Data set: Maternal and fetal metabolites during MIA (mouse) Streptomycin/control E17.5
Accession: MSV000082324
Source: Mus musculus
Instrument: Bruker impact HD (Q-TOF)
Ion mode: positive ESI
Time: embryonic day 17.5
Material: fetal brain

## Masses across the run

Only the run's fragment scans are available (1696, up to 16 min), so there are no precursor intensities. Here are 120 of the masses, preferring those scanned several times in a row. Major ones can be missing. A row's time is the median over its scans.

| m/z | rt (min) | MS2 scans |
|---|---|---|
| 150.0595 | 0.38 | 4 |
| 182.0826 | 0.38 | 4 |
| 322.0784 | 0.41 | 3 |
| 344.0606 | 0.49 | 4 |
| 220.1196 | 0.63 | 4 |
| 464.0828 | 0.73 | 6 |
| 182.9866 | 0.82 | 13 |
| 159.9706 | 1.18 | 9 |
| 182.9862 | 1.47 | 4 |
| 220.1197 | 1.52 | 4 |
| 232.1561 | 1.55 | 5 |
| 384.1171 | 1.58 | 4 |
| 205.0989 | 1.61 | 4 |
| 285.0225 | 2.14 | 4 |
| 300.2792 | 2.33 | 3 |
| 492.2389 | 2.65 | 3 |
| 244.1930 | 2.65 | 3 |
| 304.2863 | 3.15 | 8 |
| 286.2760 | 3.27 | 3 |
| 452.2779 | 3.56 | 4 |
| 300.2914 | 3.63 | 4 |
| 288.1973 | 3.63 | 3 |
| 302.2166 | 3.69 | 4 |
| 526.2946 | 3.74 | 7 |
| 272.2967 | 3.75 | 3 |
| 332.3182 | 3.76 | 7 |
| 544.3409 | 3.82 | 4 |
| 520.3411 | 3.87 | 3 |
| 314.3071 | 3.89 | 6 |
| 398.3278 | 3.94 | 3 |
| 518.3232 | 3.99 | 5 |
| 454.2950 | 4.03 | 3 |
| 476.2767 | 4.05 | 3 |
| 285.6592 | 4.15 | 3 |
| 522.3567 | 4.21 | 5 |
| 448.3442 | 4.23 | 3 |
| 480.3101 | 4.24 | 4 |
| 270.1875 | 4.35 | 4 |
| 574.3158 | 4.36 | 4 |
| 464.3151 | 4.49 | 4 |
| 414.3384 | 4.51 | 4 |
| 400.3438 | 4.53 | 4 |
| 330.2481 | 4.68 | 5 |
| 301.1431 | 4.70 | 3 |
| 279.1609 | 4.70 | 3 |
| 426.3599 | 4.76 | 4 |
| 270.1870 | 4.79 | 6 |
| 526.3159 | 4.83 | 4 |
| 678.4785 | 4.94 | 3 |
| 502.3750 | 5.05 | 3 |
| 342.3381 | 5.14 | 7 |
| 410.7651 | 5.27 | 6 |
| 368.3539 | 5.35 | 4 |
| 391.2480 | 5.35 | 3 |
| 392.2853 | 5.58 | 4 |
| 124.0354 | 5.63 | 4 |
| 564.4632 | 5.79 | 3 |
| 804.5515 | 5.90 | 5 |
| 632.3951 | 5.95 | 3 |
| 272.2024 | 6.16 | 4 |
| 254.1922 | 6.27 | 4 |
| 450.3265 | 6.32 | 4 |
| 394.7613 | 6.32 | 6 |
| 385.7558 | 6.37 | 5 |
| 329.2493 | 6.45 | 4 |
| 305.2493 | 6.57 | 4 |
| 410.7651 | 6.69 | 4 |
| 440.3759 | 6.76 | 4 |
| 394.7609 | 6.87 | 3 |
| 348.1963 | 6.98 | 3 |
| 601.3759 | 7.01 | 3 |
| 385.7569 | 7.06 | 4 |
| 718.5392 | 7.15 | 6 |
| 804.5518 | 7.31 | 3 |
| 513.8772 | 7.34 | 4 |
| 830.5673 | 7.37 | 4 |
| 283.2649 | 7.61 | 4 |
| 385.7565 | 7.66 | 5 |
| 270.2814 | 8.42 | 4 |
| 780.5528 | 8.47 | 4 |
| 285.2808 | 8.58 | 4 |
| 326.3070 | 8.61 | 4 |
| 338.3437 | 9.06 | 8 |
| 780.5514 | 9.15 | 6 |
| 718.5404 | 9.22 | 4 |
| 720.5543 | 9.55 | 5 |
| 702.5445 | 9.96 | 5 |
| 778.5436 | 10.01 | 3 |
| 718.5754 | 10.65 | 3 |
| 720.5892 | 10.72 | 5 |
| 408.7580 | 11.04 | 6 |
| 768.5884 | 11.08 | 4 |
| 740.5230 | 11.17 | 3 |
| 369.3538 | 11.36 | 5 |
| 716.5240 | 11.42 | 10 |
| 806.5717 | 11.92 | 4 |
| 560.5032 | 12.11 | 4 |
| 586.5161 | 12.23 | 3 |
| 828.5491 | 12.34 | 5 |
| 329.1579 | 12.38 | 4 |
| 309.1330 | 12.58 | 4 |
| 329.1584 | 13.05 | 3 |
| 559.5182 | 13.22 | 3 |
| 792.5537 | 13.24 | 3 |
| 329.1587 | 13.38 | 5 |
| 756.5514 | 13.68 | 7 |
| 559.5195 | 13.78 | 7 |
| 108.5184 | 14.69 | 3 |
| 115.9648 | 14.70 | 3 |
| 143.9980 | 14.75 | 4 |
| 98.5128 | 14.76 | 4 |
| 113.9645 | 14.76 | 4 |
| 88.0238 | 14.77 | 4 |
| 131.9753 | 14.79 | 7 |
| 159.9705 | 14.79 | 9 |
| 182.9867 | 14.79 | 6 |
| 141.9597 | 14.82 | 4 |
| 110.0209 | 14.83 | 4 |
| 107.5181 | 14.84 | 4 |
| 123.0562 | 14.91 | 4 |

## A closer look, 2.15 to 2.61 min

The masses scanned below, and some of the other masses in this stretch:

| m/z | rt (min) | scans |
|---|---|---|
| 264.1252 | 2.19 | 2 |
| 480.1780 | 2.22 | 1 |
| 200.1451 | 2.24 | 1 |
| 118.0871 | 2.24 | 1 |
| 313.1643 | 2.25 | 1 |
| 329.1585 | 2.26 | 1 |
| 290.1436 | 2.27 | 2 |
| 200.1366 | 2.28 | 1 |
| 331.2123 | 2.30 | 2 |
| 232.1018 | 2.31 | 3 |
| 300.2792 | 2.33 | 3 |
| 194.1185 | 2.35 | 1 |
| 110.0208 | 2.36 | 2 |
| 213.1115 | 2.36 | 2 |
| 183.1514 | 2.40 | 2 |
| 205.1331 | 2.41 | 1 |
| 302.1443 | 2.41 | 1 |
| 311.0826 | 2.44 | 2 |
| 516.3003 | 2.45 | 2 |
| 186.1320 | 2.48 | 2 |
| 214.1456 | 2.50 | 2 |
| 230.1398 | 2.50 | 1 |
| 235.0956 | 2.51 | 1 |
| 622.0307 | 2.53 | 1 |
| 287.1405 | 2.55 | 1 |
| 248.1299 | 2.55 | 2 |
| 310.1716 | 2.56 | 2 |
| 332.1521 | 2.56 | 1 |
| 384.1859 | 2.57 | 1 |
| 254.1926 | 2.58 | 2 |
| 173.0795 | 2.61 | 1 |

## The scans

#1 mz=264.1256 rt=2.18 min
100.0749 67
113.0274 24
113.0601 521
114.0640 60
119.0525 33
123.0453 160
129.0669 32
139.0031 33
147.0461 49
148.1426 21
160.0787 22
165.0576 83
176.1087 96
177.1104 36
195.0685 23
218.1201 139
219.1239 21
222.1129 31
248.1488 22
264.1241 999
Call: Tentative composition C14H18NO4+. A better scan would help confirm this.
Assigned peaks:
100.0749 C5H10NO+ loss of C9H8O3
113.0601 C6H9O2+ loss of C8H9NO2
123.0453 C7H7O2+ loss of C7H11NO2
147.0461 C9H7O2+ loss of C5H11NO2
176.1087 C11H14NO+ loss of C3H4O3
218.1201 C13H16NO2+ loss of CH2O2
222.1129 C12H16NO3+ loss of C2H2O
264.1241 C14H18NO4+ (precursor)

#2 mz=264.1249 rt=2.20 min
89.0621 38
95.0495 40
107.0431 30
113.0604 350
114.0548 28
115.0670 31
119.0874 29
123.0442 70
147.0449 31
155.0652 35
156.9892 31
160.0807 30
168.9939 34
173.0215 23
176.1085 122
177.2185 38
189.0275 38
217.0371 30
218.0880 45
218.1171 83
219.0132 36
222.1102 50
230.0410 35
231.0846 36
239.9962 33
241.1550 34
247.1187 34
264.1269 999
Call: Tentative composition C14H18NO4+. A better scan would help confirm this.
Assigned peaks:
95.0495 C6H7O+ loss of C8H11NO3
113.0604 C6H9O2+ loss of C8H9NO2
114.0548 C5H8NO2+ loss of C9H10O2
119.0874 C9H11+ loss of C5H7NO4
123.0442 C7H7O2+ loss of C7H11NO2
147.0449 C9H7O2+ loss of C5H11NO2
176.1085 C11H14NO+ loss of C3H4O3
218.1171 C13H16NO2+ loss of CH2O2
264.1269 C14H18NO4+ (precursor)

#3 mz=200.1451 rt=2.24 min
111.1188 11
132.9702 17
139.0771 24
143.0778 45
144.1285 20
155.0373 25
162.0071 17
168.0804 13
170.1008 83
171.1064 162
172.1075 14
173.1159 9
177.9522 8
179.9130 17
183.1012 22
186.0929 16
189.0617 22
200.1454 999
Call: The ion is C14H18N+. A better scan would help confirm this.

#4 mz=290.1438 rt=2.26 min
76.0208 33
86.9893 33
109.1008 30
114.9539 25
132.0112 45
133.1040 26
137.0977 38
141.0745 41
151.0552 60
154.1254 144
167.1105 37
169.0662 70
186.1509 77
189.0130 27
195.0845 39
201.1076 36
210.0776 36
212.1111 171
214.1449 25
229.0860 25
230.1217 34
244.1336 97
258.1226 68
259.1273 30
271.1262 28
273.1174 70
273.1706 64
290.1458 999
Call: Mass differences fit NH3 to 273.1174, C2H4O2 to 230.1217. Small ions: 154.1254 C9H16NO+. Formula: undetermined. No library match.

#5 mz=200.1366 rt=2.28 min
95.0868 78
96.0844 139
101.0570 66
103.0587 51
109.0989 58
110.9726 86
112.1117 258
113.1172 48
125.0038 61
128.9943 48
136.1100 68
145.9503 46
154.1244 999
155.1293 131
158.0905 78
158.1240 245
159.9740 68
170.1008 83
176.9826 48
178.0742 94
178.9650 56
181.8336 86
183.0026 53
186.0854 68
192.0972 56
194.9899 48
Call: Formula: undetermined. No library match.

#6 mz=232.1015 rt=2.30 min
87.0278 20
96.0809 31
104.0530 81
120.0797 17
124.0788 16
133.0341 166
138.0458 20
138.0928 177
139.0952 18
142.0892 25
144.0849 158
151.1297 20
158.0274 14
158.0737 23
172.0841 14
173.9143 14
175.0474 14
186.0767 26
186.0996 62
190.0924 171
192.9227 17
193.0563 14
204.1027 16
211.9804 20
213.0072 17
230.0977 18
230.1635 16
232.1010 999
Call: Tentative composition C10H18NO3S+. Class: Carboxylic acids and derivatives.
Candidates for C10H17NO3S [M+H]+, with the chance of each:
CSCCC(NC(C)=CC(C)=O)C(=O)O (in silico) (0.19)
none of these (0.81)
Assigned peaks:
87.0278 C4H7S+ loss of C6H11NO3
96.0809 C6H10N+ loss of C4H8O3S
104.0530 C4H10NS+ loss of C6H8O3
133.0341 C5H9O2S+ loss of C5H9NO
138.0928 C8H12NO+ loss of C2H6O2S
144.0849 C7H14NS+ loss of C3H4O3
158.0274 C6H8NO2S+ loss of C4H10O
190.0924 C8H16NO2S+ loss of C2H2O

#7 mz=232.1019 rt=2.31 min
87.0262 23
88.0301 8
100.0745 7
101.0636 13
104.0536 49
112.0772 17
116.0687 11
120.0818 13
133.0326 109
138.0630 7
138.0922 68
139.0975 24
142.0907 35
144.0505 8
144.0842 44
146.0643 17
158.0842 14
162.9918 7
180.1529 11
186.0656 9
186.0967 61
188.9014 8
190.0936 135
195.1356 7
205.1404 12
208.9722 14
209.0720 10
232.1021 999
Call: Tentative composition C10H18NO3S+. Class: Carboxylic acids and derivatives.
Candidates for C10H17NO3S [M+H]+, with the chance of each:
CSCCC(NC(C)=CC(C)=O)C(=O)O (in silico) (0.19)
none of these (0.81)
Assigned peaks:
87.0262 C4H7S+ loss of C6H11NO3
104.0536 C4H10NS+ loss of C6H8O3
112.0772 C6H10NO+ loss of C4H8O2S
120.0818 C8H10N+
133.0326 C5H9O2S+ loss of C5H9NO
138.0922 C8H12NO+ loss of C2H6O2S
144.0505 C6H10NOS+ loss of C4H8O2
144.0842 C7H14NS+ loss of C3H4O3
146.0643 C6H12NOS+ loss of C4H6O2
186.0967 C9H16NOS+ loss of CH2O2
232.1021 C10H18NO3S+ (precursor)

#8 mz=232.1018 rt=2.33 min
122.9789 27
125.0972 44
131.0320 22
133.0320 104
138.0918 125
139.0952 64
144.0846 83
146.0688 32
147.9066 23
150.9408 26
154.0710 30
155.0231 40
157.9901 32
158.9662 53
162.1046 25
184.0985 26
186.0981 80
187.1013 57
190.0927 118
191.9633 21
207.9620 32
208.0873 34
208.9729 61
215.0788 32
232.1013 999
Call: Tentative composition C10H18NO3S+. Class: Carboxylic acids and derivatives. A better scan would help confirm this.
Candidates for C10H17NO3S [M+H]+, with the chance of each:
CSCCC(NC(C)=CC(C)=O)C(=O)O (in silico) (0.13)
none of these (0.87)
Assigned peaks:
125.0972 C8H13O+ loss of C2H5NO2S
133.0320 C5H9O2S+ loss of C5H9NO
138.0918 C8H12NO+ loss of C2H6O2S
144.0846 C7H14NS+ loss of C3H4O3
154.0710 C8H12NS+ loss of C2H6O3
184.0985 C9H14NO3+ loss of CH4S
186.0981 C9H16NOS+ loss of CH2O2
190.0927 C8H16NO2S+ loss of C2H2O
232.1013 C10H18NO3S+ (precursor)

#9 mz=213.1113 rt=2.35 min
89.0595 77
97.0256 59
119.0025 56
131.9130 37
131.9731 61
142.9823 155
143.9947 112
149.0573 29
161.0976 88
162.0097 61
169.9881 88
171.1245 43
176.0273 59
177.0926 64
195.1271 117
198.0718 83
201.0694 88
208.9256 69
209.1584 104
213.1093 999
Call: Mass differences fit 2 H2O to 177.0926. Small ions: 89.0595 C4H9O2+. Possible markers: 89.0595 (polyethylene glycol unit). Formula: undetermined. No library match.

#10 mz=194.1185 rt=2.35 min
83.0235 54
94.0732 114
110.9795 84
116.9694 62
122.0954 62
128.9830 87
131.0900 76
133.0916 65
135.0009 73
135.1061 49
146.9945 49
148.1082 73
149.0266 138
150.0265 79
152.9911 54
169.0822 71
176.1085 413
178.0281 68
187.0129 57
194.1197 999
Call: Tentative composition C11H16NO2+.

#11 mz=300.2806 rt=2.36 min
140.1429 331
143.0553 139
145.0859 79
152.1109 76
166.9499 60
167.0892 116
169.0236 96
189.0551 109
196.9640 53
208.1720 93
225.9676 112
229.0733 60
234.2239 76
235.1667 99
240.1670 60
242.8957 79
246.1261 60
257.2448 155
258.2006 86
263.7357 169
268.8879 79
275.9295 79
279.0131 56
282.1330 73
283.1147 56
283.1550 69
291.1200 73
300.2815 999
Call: Formula: undetermined. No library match.

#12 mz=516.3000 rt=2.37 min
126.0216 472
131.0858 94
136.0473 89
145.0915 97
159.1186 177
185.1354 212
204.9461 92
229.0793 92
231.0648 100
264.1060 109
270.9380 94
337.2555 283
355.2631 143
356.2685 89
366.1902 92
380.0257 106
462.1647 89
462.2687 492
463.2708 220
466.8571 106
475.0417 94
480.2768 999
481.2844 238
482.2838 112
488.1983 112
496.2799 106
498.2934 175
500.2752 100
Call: [M+H]+ of C26H45NO7S; probably taurohyocholic acid, CC(CCC(=O)NCCS(=O)(=O)O)C1CCC2C3C(O)C(O)C4CC(O)CCC4(C)C3CCC12C or a near isomer. Class: Steroids and steroid derivatives.
Candidates for C26H45NO7S [M+H]+, with the chance of each:
taurohyocholic acid, CC(CCC(=O)NCCS(=O)(=O)O)C1CCC2C3C(O)C(O)C4CC(O)CCC4(C)C3CCC12C (0.30)
CC(CCC(=O)NCCS(=O)(=O)O)C1CCC2(O)C3C(O)CC4CC(O)CCC4(C)C3CCC12C (0.15)
CC(CCC(=O)NCCS(=O)(=O)O)C1CCC2C3(O)CCC4CC(O)CCC4(C)C3CC(O)C12C (0.10)
CC(CCC(=O)NCCS(=O)(=O)O)C1CCC2C3C(O)CC4CC(O)CCC4(C)C3(O)CCC12C (0.03)
none of these (0.42)
Assigned peaks:
126.0216 C2H8NO3S+
131.0858 C10H11+
159.1186 C12H15+
231.0648 C13H11O4+
355.2631 C24H35O2+
366.1902 C19H28NO6+
462.2687 C26H40NO4S+ loss of 3 H2O
480.2768 C26H42NO5S+ loss of 2 H2O
498.2934 C26H44NO6S+ loss of H2O
500.2752 C25H42NO7S+ loss of CH4

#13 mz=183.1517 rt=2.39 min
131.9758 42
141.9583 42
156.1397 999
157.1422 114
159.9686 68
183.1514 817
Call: Ion C10H19N2O+, likely [M+H]+ of C10H18N2O; structure open. A better scan would help confirm this.
Assigned peaks:
156.1397 C9H18NO+ loss of HCN
183.1514 C10H19N2O+ (precursor)

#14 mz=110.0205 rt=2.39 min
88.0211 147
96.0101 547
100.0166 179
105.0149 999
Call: Likely inorganic or metal-containing ion. A better scan would help confirm this.

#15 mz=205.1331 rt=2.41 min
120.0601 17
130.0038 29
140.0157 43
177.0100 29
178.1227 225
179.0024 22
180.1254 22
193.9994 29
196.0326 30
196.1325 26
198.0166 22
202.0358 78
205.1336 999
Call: Comes out with scan 13, and the two masses fit one molecule, C10H18N2O, as [M+H]+ there and [M+Na]+ here. So this ion is probably C10H18N2NaO+.

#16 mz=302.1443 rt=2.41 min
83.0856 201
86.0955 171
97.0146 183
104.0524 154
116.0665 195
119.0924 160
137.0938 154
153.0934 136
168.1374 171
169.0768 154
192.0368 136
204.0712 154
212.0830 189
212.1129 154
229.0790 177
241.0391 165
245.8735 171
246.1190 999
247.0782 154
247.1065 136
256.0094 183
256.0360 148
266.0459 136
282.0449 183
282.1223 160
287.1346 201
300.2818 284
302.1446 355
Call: Small ions: 86.0955 C5H12N+, 83.0856 C6H11+. Possible markers: 86.0955 (leucine or isoleucine immonium). Formula: undetermined. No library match.

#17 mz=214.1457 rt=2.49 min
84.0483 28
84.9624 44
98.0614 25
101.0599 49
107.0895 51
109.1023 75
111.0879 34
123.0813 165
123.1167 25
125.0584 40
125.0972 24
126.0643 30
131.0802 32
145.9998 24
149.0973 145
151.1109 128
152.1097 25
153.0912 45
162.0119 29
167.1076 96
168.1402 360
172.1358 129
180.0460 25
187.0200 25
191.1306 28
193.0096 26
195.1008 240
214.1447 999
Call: Tentative composition C11H20NO3+. Class: Carboxylic acids and derivatives.
Assigned peaks:
98.0614 C5H8NO+ loss of C6H12O2
101.0599 C5H9O2+ loss of C6H11NO
109.1023 C8H13+ loss of C3H7NO3
123.0813 C8H11O+ loss of C3H9NO2
123.1167 C9H15+ loss of C2H5NO3
125.0972 C8H13O+ loss of C3H7NO2
149.0973 C10H13O+
152.1097 C9H14NO+ loss of C2H6O2
153.0912 C9H13O2+ loss of C2H7NO
167.1076 C10H15O2+ loss of CH5NO
168.1402 C10H18NO+ loss of CH2O2
172.1358 C9H18NO2+ loss of C2H2O
214.1447 C11H20NO3+ (precursor)

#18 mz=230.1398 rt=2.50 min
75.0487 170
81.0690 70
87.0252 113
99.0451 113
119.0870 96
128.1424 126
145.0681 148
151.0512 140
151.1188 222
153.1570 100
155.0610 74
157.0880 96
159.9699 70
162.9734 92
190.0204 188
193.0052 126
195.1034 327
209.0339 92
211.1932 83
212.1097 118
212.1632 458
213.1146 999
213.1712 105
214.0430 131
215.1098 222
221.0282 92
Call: Tentative composition C11H20NO4+.

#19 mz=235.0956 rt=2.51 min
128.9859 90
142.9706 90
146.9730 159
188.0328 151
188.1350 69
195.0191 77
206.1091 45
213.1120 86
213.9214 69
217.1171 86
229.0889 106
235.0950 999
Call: Tentative composition C11H16NaO4+. This ion alone may not settle the call.

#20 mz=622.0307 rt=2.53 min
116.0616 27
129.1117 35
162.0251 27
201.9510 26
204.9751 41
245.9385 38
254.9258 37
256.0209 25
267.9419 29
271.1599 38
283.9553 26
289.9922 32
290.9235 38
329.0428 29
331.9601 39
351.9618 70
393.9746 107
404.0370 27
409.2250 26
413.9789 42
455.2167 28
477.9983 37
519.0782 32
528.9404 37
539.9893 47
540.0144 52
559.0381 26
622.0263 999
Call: Formula: undetermined. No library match.

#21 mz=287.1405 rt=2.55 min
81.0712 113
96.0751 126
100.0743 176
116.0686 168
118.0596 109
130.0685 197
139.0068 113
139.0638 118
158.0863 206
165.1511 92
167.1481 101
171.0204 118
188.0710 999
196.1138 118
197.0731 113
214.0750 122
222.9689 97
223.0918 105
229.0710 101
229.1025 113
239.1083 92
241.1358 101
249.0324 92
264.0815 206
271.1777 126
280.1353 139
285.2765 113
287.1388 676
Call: Tentative composition C16H19N2O3+.
Candidates for C16H18N2O3 [M+H]+, with the chance of each:
CC(=O)C=C(C)NC(Cc1c[nH]c2ccccc12)C(=O)O (0.39)
none of these (0.61)
Assigned peaks:
81.0712 C6H9+
188.0710 C11H10NO2+ loss of C5H9NO
196.1138 C14H14N+ loss of C2H5NO3
197.0731 C12H9N2O+ loss of C4H10O2
241.1358 C15H17N2O+ loss of CH2O2
287.1388 C16H19N2O3+ (precursor)

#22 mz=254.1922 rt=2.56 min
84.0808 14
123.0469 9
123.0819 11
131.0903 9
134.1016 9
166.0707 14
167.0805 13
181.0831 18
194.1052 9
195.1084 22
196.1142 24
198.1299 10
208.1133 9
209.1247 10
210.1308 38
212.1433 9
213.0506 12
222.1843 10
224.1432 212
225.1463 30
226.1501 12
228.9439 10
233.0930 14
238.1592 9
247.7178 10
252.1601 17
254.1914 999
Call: Tentative composition C18H24N+.
Assigned peaks:
84.0808 C5H10N+ loss of C13H14
196.1142 C14H14N+ loss of C4H10
198.1299 C14H16N+ loss of C4H8
210.1308 C15H16N+ loss of C3H8
212.1433 C15H18N+ loss of C3H6
224.1432 C16H18N+ loss of C2H6
238.1592 C17H20N+ loss of CH4
254.1914 C18H24N+ (precursor)

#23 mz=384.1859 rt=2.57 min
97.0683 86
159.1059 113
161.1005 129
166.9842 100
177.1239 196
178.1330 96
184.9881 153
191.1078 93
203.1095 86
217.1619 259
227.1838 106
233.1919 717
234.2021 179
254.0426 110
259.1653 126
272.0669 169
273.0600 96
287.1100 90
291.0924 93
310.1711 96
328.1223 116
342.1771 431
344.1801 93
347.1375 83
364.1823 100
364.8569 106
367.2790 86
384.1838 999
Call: Mass differences fit HF to 364.1823, C2H2O to 342.1771, C4H8 to 328.1223. Formula: undetermined. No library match.

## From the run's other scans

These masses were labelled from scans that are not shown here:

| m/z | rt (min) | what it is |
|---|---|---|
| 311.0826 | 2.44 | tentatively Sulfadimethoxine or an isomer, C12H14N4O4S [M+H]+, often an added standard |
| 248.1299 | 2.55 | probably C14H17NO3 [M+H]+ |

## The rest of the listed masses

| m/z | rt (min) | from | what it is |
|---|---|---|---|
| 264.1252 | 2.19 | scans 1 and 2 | tentatively C14H18NO4+ |
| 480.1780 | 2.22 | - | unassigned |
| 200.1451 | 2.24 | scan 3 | probably C14H18N+ |
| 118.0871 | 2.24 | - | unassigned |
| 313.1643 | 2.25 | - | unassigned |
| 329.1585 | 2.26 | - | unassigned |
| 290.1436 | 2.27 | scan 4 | unassigned |
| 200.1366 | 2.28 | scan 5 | unassigned |
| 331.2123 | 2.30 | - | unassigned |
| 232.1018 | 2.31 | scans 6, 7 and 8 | tentatively C10H18NO3S+ |
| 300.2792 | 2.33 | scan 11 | unassigned |
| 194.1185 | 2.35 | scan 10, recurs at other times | tentatively C11H16NO2+ (perhaps background, or a peak's tail) |
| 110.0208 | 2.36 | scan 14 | probably an inorganic or metal-containing ion |
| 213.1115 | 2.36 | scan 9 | unassigned |
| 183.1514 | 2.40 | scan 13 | probably C10H18N2O [M+H]+ |
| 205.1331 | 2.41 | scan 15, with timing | probably [M+Na]+ of the molecule that gives 183.1514 (C10H18N2O) |
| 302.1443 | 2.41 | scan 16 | unassigned |
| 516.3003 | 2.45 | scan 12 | likely taurohyocholic acid or an isomer, C26H45NO7S [M+H]+ |
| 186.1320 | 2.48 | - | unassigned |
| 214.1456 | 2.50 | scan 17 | tentatively C11H20NO3+ |
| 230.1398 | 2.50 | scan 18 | tentatively C11H20NO4+ |
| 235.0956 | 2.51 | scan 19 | tentatively C11H16NaO4+ |
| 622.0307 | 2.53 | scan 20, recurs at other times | unassigned (perhaps background, or a peak's tail) |
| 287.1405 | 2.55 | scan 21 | tentatively C16H19N2O3+ |
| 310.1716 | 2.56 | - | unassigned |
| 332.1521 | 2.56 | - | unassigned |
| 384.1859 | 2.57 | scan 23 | unassigned |
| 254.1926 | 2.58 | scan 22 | tentatively C18H24N+ |
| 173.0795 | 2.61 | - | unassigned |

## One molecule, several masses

- At 2.40 min, 2 masses probably come from one molecule, C10H18N2O: 183.1514 [M+H]+ and 205.1331 [M+Na]+.